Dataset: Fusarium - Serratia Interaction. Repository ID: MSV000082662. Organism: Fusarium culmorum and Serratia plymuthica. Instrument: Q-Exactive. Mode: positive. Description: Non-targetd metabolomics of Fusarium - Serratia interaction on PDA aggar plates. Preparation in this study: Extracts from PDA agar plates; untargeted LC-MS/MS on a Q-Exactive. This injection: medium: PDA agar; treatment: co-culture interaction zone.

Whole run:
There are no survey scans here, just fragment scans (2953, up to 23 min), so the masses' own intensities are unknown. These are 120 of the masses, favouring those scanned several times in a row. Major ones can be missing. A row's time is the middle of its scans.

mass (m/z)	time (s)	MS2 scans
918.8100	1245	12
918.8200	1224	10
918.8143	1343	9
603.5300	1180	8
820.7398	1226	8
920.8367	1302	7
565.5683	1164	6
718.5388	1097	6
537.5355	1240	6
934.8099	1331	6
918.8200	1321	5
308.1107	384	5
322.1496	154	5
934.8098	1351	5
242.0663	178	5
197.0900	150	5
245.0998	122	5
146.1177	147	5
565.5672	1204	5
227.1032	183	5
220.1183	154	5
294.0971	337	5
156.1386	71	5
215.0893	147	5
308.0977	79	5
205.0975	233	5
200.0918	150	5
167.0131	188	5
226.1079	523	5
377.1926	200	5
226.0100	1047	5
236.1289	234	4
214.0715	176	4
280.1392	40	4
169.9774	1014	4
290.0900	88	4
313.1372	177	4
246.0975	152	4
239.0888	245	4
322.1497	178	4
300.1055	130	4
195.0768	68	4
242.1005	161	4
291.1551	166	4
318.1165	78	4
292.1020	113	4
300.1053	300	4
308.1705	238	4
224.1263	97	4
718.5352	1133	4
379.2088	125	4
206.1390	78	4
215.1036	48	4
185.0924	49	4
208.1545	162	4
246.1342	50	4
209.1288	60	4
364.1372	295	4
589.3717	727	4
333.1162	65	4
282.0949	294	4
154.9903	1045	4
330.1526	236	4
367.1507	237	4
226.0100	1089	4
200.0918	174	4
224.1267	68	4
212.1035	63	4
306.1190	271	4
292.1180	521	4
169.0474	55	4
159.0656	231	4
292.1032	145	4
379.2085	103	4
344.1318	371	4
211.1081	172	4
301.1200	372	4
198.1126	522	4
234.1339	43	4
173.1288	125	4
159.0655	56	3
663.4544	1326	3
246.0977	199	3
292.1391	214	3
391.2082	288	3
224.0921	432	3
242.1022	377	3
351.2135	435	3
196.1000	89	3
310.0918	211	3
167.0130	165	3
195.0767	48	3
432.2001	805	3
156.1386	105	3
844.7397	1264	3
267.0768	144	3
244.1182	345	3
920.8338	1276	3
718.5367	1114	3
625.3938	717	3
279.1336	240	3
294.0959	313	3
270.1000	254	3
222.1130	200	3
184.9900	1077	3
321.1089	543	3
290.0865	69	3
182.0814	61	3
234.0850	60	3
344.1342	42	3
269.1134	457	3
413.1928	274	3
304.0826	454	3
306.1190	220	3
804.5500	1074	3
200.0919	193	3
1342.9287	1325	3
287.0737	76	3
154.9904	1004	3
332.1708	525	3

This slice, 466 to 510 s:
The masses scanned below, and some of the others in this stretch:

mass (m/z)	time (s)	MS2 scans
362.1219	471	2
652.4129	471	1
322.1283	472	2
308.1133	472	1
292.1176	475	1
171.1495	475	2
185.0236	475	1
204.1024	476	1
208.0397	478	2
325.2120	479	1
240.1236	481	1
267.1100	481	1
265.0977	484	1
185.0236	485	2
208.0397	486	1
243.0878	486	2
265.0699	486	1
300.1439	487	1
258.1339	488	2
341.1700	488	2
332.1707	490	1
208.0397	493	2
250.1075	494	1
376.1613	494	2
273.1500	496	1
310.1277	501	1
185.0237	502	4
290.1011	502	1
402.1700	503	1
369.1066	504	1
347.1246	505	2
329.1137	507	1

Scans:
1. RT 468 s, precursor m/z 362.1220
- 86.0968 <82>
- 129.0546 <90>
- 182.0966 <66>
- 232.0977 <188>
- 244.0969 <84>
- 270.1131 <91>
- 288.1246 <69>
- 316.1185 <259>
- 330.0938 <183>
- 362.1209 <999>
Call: Low-mass fragments fit 86.0968 C5H12N+.

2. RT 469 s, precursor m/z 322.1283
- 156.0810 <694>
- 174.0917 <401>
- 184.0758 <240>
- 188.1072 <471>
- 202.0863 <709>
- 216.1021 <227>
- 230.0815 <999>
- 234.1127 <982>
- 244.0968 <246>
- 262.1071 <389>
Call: Ion C16H20NO6+, likely [M+H]+ of C16H19NO6; structure open. Estimated probability 0.94.
Peak assignments: m/z 156.0810 C11H10N+; m/z 174.0917 C11H12NO+; m/z 184.0758 C12H10NO+; m/z 188.1072 C12H14NO+; m/z 202.0863 C12H12NO2+; m/z 216.1021 C13H14NO2+; m/z 230.0815 C13H12NO3+ (loss of C3H8O3); m/z 234.1127 C13H16NO3+ (loss of C3H4O3); m/z 244.0968 C14H14NO3+ (loss of C2H6O3); m/z 262.1071 C14H16NO4+ (loss of C2H4O2)

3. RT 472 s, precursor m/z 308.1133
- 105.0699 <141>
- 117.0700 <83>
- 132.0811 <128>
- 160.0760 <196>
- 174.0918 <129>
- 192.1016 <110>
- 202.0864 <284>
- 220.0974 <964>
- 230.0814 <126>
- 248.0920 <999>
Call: Composition C15H18NO6+; not identified further. Estimated probability 1.00.
Peak assignments: m/z 105.0699 C8H9+; m/z 117.0700 C9H9+; m/z 132.0811 C9H10N+; m/z 160.0760 C10H10NO+; m/z 174.0918 C11H12NO+; m/z 192.1016 C11H14NO2+; m/z 202.0864 C12H12NO2+; m/z 220.0974 C12H14NO3+ (loss of C3H4O3); m/z 230.0814 C13H12NO3+ (loss of C2H6O3); m/z 248.0920 C13H14NO4+ (loss of C2H4O2)

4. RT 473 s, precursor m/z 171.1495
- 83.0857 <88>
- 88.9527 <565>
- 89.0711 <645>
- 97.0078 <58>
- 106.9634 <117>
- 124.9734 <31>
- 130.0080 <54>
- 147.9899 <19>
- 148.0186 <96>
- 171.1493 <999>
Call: Best ion formula, uncertain: C9H19N2O+. This scan alone may not settle the call.

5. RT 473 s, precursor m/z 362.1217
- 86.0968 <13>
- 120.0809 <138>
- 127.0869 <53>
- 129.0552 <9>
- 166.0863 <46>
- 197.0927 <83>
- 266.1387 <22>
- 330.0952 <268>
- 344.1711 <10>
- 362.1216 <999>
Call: Mass differences fit CH4O to 330.0952. Low-mass fragments fit 127.0869 C6H11N2O+, 120.0809 C8H10N+. Commonly read as 120.0809 (phenylalanine immonium), though other structures fit. Formula candidates: C14H16N7O5+, score 0.11.

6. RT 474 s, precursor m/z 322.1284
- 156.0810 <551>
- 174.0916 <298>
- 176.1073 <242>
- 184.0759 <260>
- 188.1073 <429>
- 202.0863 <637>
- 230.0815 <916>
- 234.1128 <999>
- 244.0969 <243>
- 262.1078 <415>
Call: Ion C16H20NO6+, likely [M+H]+ of C16H19NO6; structure open. Estimated probability 0.94. Class: Carboxylic acids and derivatives.
Peak assignments: m/z 156.0810 C11H10N+; m/z 174.0916 C11H12NO+; m/z 176.1073 C11H14NO+; m/z 184.0759 C12H10NO+; m/z 188.1073 C12H14NO+; m/z 202.0863 C12H12NO2+; m/z 230.0815 C13H12NO3+ (loss of C3H8O3); m/z 234.1128 C13H16NO3+ (loss of C3H4O3); m/z 244.0969 C14H14NO3+ (loss of C2H6O3); m/z 262.1078 C14H16NO4+ (loss of C2H4O2)

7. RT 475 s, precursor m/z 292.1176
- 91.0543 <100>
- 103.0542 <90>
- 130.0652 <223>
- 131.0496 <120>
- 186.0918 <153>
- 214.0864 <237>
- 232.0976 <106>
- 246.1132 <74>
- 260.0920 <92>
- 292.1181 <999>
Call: Composition C15H18NO5+; not identified further. Estimated probability 1.00. Class: Carboxylic acids and derivatives.
Peak assignments: m/z 91.0543 C7H7+; m/z 103.0542 C8H7+; m/z 130.0652 C9H8N+; m/z 131.0496 C9H7O+; m/z 186.0918 C12H12NO+; m/z 214.0864 C13H12NO2+ (loss of C2H6O3); m/z 232.0976 C13H14NO3+ (loss of C2H4O2); m/z 246.1132 C14H16NO3+ (loss of CH2O2); m/z 260.0920 C14H14NO4+ (loss of CH4O); m/z 292.1181 C15H18NO5+ (precursor)

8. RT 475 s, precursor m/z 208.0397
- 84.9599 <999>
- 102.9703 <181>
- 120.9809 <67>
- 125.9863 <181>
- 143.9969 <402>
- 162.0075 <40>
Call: Likely calcium adduct ion: CaC7H10N3O2+. Estimated probability 0.80.

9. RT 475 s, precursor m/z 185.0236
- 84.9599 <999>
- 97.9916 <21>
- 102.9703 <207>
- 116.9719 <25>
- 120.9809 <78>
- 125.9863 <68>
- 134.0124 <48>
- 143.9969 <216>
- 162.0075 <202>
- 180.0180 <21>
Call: Likely calcium adduct ion: CaC5H9N2O3+. Estimated probability 0.93.

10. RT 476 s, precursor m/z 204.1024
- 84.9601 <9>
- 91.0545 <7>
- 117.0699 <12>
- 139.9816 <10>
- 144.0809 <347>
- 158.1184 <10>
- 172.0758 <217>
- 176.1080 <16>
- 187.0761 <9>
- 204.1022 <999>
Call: Composition C12H14NO2+; not identified further. Estimated probability 1.00.
Peak assignments: m/z 144.0809 C10H10N+ (loss of C2H4O2); m/z 172.0758 C11H10NO+ (loss of CH4O); m/z 176.1080 C11H14NO+ (loss of CO); m/z 204.1022 C12H14NO2+ (precursor)

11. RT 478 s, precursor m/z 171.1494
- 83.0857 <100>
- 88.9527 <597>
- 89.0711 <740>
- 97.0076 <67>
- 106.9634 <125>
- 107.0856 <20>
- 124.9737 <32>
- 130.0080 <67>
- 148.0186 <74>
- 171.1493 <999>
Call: Ion C9H19N2O+, likely [M+H]+ of C9H18N2O; structure open. Estimated probability 0.82.
Peak assignments: m/z 83.0857 C6H11+ (loss of C3H8N2O); m/z 89.0711 C3H9N2O+ (loss of C6H10); m/z 171.1493 C9H19N2O+ (precursor)

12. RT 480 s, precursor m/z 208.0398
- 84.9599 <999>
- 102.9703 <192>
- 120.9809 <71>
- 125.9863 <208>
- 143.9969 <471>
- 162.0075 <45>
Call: Likely calcium adduct ion: CaC7H10N3O2+. Estimated probability 0.80.

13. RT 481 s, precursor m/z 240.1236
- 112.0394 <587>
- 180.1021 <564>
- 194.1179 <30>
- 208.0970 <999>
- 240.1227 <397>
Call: Best ion formula, uncertain: C12H18NO4+. Estimated probability 0.88.
Peak assignments: m/z 112.0394 C5H6NO2+; m/z 180.1021 C10H14NO2+ (loss of C2H4O2); m/z 208.0970 C11H14NO3+ (loss of CH4O); m/z 240.1227 C12H18NO4+ (precursor)

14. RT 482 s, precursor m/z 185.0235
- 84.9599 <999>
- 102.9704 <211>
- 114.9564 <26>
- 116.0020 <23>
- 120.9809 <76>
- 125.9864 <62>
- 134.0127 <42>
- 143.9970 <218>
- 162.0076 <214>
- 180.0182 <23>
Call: Likely calcium adduct ion: CaC5H9N2O3+. Estimated probability 0.93.

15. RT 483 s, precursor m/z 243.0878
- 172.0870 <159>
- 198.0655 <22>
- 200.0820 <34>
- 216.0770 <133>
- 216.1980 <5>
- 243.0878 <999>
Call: Best structure, with high confidence: lumichrome, Cc1cc2nc3[nH]c(=O)[nH]c(=O)c3nc2cc1C (C12H10N4O2, [M+H]+). Estimated probability 0.95.
Structure candidates for C12H10N4O2 [M+H]+, most likely first: lumichrome, Cc1cc2nc3[nH]c(=O)[nH]c(=O)c3nc2cc1C: 0.95; not listed: 0.05
Peak assignments: m/z 172.0870 C10H10N3+ (loss of C2HNO2); m/z 198.0655 C11H8N3O+ (loss of CH3NO); m/z 200.0820 C11H10N3O+ (loss of HNCO); m/z 216.0770 C11H10N3O2+ (loss of HCN); m/z 243.0878 C12H11N4O2+ (precursor)

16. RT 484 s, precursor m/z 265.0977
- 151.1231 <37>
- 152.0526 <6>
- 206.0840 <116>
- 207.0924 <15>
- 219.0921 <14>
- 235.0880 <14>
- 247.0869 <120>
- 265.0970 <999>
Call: Ion C16H13N2O2+, likely [M+H]+ of C16H12N2O2; structure open. Estimated probability 0.97.
Structure candidates for C16H12N2O2 [M+H]+, most likely first: [2-(9H-pyrido[3,4-b]indol-1-yl)furan-3-yl]methanol, OCc1ccoc1-c1nccc2c1[nH]c1ccccc12: 0.22; Perlolyrine, OCc1ccc(-c2nccc3c2[nH]c2ccccc23)o1: 0.22; OCc1ccc(-c2nccc3[nH]c4ccccc4c23)o1: 0.06; not listed: 0.50
Peak assignments: m/z 206.0840 C14H10N2+•; m/z 207.0924 C14H11N2+ (loss of C2H2O2); m/z 219.0921 C15H11N2+ (loss of CH2O2); m/z 235.0880 C15H11N2O+ (loss of CH2O); m/z 247.0869 C16H11N2O+ (loss of H2O); m/z 265.0970 C16H13N2O2+ (precursor)

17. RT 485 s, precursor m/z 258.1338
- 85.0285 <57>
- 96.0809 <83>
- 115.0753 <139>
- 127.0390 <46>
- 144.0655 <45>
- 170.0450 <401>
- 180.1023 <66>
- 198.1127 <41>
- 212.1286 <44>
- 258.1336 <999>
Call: Composition C12H20NO5+; not identified further. Estimated probability 0.99.
Peak assignments: m/z 85.0285 C4H5O2+; m/z 96.0809 C6H10N+; m/z 115.0753 C6H11O2+; m/z 127.0390 C6H7O3+; m/z 144.0655 C6H10NO3+; m/z 170.0450 C7H8NO4+ (loss of C5H12O); m/z 180.1023 C10H14NO2+ (loss of C2H6O3); m/z 198.1127 C10H16NO3+ (loss of C2H4O2); m/z 212.1286 C11H18NO3+ (loss of CH2O2); m/z 258.1336 C12H20NO5+ (precursor)

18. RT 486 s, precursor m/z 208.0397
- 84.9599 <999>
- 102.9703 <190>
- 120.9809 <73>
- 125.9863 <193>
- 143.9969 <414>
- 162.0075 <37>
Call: Likely calcium adduct ion: CaC7H10N3O2+. Estimated probability 0.80.

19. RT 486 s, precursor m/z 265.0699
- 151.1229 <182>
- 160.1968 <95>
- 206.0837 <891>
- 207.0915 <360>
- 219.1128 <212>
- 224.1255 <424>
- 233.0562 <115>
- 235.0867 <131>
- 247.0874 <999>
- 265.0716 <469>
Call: Comes out with scan 15, and together they fit one molecule, C12H10N4O2, as [M+H]+ there and [M+Na]+ here. So this ion is probably C12H10N4NaO2+.

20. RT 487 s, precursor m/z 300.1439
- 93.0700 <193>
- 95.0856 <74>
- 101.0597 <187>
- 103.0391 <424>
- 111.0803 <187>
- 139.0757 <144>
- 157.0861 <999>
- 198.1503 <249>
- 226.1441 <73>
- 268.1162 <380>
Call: Composition C14H22NO6+; not identified further. Estimated probability 0.98.
Peak assignments: m/z 93.0700 C7H9+; m/z 95.0856 C7H11+; m/z 101.0597 C5H9O2+; m/z 103.0391 C4H7O3+; m/z 111.0803 C7H11O+; m/z 139.0757 C8H11O2+; m/z 157.0861 C8H13O3+; m/z 198.1503 C11H20NO2+; m/z 226.1441 C12H20NO3+ (loss of C2H2O3)

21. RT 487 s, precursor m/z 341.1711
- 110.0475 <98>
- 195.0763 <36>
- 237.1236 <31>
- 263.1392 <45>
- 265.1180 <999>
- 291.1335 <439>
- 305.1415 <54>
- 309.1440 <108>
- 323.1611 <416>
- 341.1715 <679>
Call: Ion C16H25N2O6+, likely [M+H]+ of C16H24N2O6; structure open. Estimated probability 0.96.
Peak assignments: m/z 263.1392 C14H19N2O3+ (loss of C2H6O3); m/z 265.1180 C13H17N2O4+ (loss of C3H8O2); m/z 291.1335 C15H19N2O4+; m/z 309.1440 C15H21N2O5+ (loss of CH4O); m/z 323.1611 C16H23N2O5+ (loss of H2O); m/z 341.1715 C16H25N2O6+ (precursor)

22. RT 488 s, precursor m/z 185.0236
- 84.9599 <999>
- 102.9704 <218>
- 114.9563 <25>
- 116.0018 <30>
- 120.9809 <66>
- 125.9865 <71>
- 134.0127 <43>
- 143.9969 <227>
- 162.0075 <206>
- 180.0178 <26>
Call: Likely calcium adduct ion: CaC5H9N2O3+. Estimated probability 0.93.

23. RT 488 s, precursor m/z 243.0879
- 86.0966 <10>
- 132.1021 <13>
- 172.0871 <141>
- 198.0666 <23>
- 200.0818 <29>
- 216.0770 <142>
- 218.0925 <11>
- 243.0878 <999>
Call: Best structure, with high confidence: lumichrome, Cc1cc2nc3[nH]c(=O)[nH]c(=O)c3nc2cc1C (C12H10N4O2, [M+H]+). Estimated probability 0.95. Class: Pteridines and derivatives.
Structure candidates for C12H10N4O2 [M+H]+, most likely first: lumichrome, Cc1cc2nc3[nH]c(=O)[nH]c(=O)c3nc2cc1C: 0.95; not listed: 0.05
Peak assignments: m/z 172.0871 C10H10N3+ (loss of C2HNO2); m/z 198.0666 C11H8N3O+ (loss of CH3NO); m/z 200.0818 C11H10N3O+ (loss of HNCO); m/z 216.0770 C11H10N3O2+ (loss of HCN); m/z 243.0878 C12H11N4O2+ (precursor)

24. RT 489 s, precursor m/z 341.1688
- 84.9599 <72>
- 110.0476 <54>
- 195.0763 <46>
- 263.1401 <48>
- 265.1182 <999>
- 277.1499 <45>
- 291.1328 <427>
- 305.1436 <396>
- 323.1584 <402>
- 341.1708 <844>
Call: Ion C16H25N2O6+, likely [M+H]+ of C16H24N2O6; structure open. Estimated probability 0.95.
Peak assignments: m/z 195.0763 C9H11N2O3+; m/z 263.1401 C14H19N2O3+ (loss of C2H6O3); m/z 265.1182 C13H17N2O4+ (loss of C3H8O2); m/z 291.1328 C15H19N2O4+; m/z 341.1708 C16H25N2O6+ (precursor)

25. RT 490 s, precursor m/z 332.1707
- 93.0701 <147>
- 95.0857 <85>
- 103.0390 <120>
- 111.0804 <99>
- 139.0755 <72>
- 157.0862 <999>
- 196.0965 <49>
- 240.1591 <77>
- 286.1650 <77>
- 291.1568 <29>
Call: Composition C15H26NO7+; not identified further. Estimated probability 1.00.
Peak assignments: m/z 93.0701 C7H9+; m/z 95.0857 C7H11+; m/z 103.0390 C4H7O3+; m/z 111.0804 C7H11O+; m/z 139.0755 C8H11O2+; m/z 157.0862 C8H13O3+; m/z 196.0965 C10H14NO3+; m/z 240.1591 C13H22NO3+ (loss of C2H4O4); m/z 286.1650 C14H24NO5+ (loss of CH2O2)

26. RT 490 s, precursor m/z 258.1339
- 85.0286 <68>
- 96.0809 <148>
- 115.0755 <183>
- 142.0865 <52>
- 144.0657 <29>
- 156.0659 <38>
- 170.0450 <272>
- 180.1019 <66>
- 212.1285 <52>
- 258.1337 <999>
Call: Composition C12H20NO5+; not identified further. Estimated probability 0.99.
Peak assignments: m/z 85.0286 C4H5O2+; m/z 96.0809 C6H10N+; m/z 115.0755 C6H11O2+; m/z 142.0865 C7H12NO2+; m/z 144.0657 C6H10NO3+; m/z 156.0659 C7H10NO3+; m/z 170.0450 C7H8NO4+ (loss of C5H12O); m/z 180.1019 C10H14NO2+ (loss of C2H6O3); m/z 212.1285 C11H18NO3+ (loss of CH2O2); m/z 258.1337 C12H20NO5+ (precursor)

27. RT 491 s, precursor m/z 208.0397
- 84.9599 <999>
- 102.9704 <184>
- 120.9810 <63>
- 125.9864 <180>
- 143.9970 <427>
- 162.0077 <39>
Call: Likely calcium adduct ion: CaC7H10N3O2+. Estimated probability 0.80.

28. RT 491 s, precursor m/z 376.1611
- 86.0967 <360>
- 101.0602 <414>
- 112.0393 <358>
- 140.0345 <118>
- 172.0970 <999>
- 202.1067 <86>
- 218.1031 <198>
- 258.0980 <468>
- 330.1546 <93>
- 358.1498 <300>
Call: Best ion formula, uncertain: C16H26NO9+. Estimated probability 0.84.
Peak assignments: m/z 86.0967 C5H12N+; m/z 101.0602 C5H9O2+; m/z 112.0393 C5H6NO2+; m/z 140.0345 C6H6NO3+; m/z 172.0970 C8H14NO3+; m/z 202.1067 C9H16NO4+; m/z 218.1031 C9H16NO5+; m/z 258.0980 C11H16NO6+; m/z 330.1546 C15H24NO7+ (loss of CH2O2); m/z 358.1498 C16H24NO8+ (loss of H2O)

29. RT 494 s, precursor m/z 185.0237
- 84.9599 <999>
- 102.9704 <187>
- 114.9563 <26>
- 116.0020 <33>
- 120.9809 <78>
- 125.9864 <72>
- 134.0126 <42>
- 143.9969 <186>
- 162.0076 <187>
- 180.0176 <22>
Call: Likely calcium adduct ion: CaC5H9N2O3+. Estimated probability 0.93.

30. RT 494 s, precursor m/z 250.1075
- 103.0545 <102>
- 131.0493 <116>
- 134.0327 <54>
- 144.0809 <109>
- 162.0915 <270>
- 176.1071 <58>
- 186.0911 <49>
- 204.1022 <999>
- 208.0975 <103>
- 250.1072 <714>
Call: Composition C13H16NO4+; not identified further. Estimated probability 1.00.
Peak assignments: m/z 103.0545 C8H7+; m/z 131.0493 C9H7O+; m/z 144.0809 C10H10N+; m/z 162.0915 C10H12NO+ (loss of C3H4O3); m/z 176.1071 C11H14NO+ (loss of C2H2O3); m/z 186.0911 C12H12NO+ (loss of CH2O2 + H2O); m/z 204.1022 C12H14NO2+ (loss of CH2O2); m/z 208.0975 C11H14NO3+ (loss of C2H2O); m/z 250.1072 C13H16NO4+ (precursor)

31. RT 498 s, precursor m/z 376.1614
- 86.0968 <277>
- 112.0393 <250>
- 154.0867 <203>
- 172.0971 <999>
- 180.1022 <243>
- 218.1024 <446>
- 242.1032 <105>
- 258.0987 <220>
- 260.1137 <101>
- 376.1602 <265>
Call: Best ion formula, uncertain: C16H26NO9+. Estimated probability 0.52.
Structure candidates for C16H25NO9 [M+H]+, most likely first: CC(=O)OCC1OC(OC(C)=O)C(N(C)C)C(OC(C)=O)C1OC(C)=O: 0.14; not listed: 0.86
Peak assignments: m/z 86.0968 C5H12N+; m/z 112.0393 C5H6NO2+; m/z 154.0867 C8H12NO2+; m/z 172.0971 C8H14NO3+; m/z 180.1022 C10H14NO2+; m/z 218.1024 C9H16NO5+; m/z 242.1032 C11H16NO5+; m/z 258.0987 C11H16NO6+; m/z 260.1137 C11H18NO6+; m/z 376.1602 C16H26NO9+ (precursor)

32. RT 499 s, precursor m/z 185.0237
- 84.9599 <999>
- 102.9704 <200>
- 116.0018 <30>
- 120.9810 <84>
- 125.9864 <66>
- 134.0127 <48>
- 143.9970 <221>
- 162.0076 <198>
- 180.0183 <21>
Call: Likely calcium adduct ion: CaC5H9N2O3+. Estimated probability 0.93.

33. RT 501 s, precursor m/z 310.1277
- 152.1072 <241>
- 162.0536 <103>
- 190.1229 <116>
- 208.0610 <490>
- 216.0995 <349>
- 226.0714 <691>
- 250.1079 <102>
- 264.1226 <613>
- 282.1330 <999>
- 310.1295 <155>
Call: Best ion formula, uncertain: C15H20NO6+. Estimated probability 0.70.
Peak assignments: m/z 152.1072 C9H14NO+; m/z 190.1229 C12H16NO+; m/z 208.0610 C10H10NO4+; m/z 226.0714 C10H12NO5+ (loss of C5H8O); m/z 250.1079 C13H16NO4+ (loss of C2H4O2); m/z 264.1226 C14H18NO4+ (loss of CH2O2); m/z 282.1330 C14H20NO5+ (loss of CO); m/z 310.1295 C15H20NO6+ (precursor)

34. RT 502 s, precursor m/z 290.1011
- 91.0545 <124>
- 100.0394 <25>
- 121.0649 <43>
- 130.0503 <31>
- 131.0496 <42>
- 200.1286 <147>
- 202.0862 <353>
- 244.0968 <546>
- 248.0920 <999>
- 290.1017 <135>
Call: Mass differences fit CH2O2 to 244.0968. Formula candidates: C15H16NO5+, score 0.72. The first would be C15H15NO5 as [M+H]+. If C15H16NO5+: fragments: 248.0920 C13H14NO4+, 244.0968 C14H14NO3+, 202.0862 C12H12NO2+, 131.0496 C9H7O+, 121.0649 C8H9O+, 91.0545 C7H7+.

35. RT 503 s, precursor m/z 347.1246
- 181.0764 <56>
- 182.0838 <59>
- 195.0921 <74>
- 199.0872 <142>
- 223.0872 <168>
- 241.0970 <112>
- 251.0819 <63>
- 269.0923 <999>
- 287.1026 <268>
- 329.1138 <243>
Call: Ion C17H19N2O6+, likely [M+H]+ of C17H18N2O6; structure open. Estimated probability 0.83.
Structure candidates for C17H18N2O6 [M+H]+, most likely first: COC(=O)C(O)C(O)c1cc2c([nH]c3ccccc32)c(C(O)CO)n1 (in silico): 0.12; not listed: 0.88
Peak assignments: m/z 181.0764 C12H9N2+; m/z 195.0921 C13H11N2+; m/z 199.0872 C12H11N2O+; m/z 223.0872 C14H11N2O+; m/z 241.0970 C14H13N2O2+; m/z 251.0819 C15H11N2O2+; m/z 269.0923 C15H13N2O3+ (loss of C2H6O3); m/z 287.1026 C15H15N2O4+ (loss of C2H4O2); m/z 329.1138 C17H17N2O5+ (loss of H2O)

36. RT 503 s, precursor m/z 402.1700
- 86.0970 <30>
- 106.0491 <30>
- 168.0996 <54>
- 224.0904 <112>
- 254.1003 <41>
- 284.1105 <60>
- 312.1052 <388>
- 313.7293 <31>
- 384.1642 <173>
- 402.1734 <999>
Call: Low-mass fragments fit 106.0491 C3H8NO3+, 86.0970 C5H12N+.

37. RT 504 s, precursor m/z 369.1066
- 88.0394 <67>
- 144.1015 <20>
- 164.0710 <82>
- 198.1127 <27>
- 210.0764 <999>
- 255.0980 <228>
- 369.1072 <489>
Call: Appears at about the same time as scan 35, and together they fit one molecule, C17H18N2O6, as [M+H]+ there and [M+Na]+ here. The ion is then C17H18N2NaO6+.
Peak assignments: m/z 88.0394 C3H6NO2+; m/z 164.0710 C9H10NO2+; m/z 210.0764 C10H12NO4+; m/z 369.1072 C17H18N2NaO6+ (precursor)

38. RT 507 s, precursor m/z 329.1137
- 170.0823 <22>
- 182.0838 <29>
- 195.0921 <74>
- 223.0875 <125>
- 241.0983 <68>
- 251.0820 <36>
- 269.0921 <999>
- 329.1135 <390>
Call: Elutes with scan 35, and together they fit one molecule, C17H18N2O6, as [M+H]+ there and [M+H-H2O]+ here. So this ion is probably C17H17N2O5+.
Peak assignments: m/z 195.0921 C13H11N2+; m/z 223.0875 C14H11N2O+; m/z 241.0983 C14H13N2O2+ (loss of C3H4O3); m/z 269.0921 C15H13N2O3+ (loss of C2H4O2); m/z 329.1135 C17H17N2O5+ (precursor)

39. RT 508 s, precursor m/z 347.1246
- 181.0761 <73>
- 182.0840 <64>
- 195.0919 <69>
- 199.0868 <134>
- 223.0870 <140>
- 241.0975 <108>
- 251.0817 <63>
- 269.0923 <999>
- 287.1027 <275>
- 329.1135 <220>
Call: Ion C17H19N2O6+, likely [M+H]+ of C17H18N2O6; structure open. Estimated probability 0.83.
Structure candidates for C17H18N2O6 [M+H]+, most likely first: COC(=O)C(O)C(O)c1cc2c([nH]c3ccccc32)c(C(O)CO)n1 (in silico): 0.12; not listed: 0.88
Peak assignments: m/z 181.0761 C12H9N2+; m/z 195.0919 C13H11N2+; m/z 199.0868 C12H11N2O+; m/z 223.0870 C14H11N2O+; m/z 241.0975 C14H13N2O2+; m/z 251.0817 C15H11N2O2+; m/z 269.0923 C15H13N2O3+ (loss of C2H6O3); m/z 287.1027 C15H15N2O4+ (loss of C2H4O2); m/z 329.1135 C17H17N2O5+ (loss of H2O)

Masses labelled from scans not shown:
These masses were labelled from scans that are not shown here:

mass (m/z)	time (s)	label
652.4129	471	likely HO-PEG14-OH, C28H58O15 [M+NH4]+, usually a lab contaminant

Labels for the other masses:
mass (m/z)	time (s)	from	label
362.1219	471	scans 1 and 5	no label
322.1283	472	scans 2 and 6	probably C16H19NO6 [M+H]+
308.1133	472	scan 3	C15H18NO6+
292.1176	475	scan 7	C15H18NO5+
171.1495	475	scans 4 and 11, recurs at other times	probably C9H18N2O [M+H]+ (perhaps background, or a peak's tail)
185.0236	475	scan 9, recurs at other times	probably a calcium adduct ion (perhaps background, or a peak's tail)
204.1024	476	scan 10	C12H14NO2+
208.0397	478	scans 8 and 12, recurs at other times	probably a calcium adduct ion (perhaps background, or a peak's tail)
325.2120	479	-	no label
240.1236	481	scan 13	tentatively C12H18NO4+
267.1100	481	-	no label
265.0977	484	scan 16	probably C16H12N2O2 [M+H]+
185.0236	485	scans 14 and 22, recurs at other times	probably a calcium adduct ion (perhaps background, or a peak's tail)
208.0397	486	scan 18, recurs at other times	probably a calcium adduct ion (perhaps background, or a peak's tail)
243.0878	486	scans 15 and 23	lumichrome, C12H10N4O2 [M+H]+
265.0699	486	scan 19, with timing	probably [M+Na]+ of the molecule that gives 243.0878 (lumichrome)
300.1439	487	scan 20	C14H22NO6+
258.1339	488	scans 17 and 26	C12H20NO5+
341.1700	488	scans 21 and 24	probably C16H24N2O6 [M+H]+
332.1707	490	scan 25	C15H26NO7+
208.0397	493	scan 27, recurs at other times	probably a calcium adduct ion (perhaps background, or a peak's tail)
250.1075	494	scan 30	C13H16NO4+
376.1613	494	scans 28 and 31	tentatively C16H26NO9+
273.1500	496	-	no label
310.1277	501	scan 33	tentatively C15H20NO6+
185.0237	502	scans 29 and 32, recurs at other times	probably a calcium adduct ion (perhaps background, or a peak's tail)
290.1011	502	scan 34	no label
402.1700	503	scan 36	no label
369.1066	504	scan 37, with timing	probably [M+Na]+ of the molecule that gives 347.1246 (C17H18N2O6)
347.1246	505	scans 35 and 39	probably C17H18N2O6 [M+H]+
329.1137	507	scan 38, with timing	probably [M+H-H2O]+ of the molecule that gives 347.1246 (C17H18N2O6)

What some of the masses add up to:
- At 486 s, 2 masses probably come from one molecule, lumichrome (C12H10N4O2): 243.0878 [M+H]+ and 265.0699 [M+Na]+.
- At 505 s, 3 masses probably come from one molecule, C17H18N2O6: 347.1246 [M+H]+, 369.1066 [M+Na]+ and 329.1137 [M+H-H2O]+.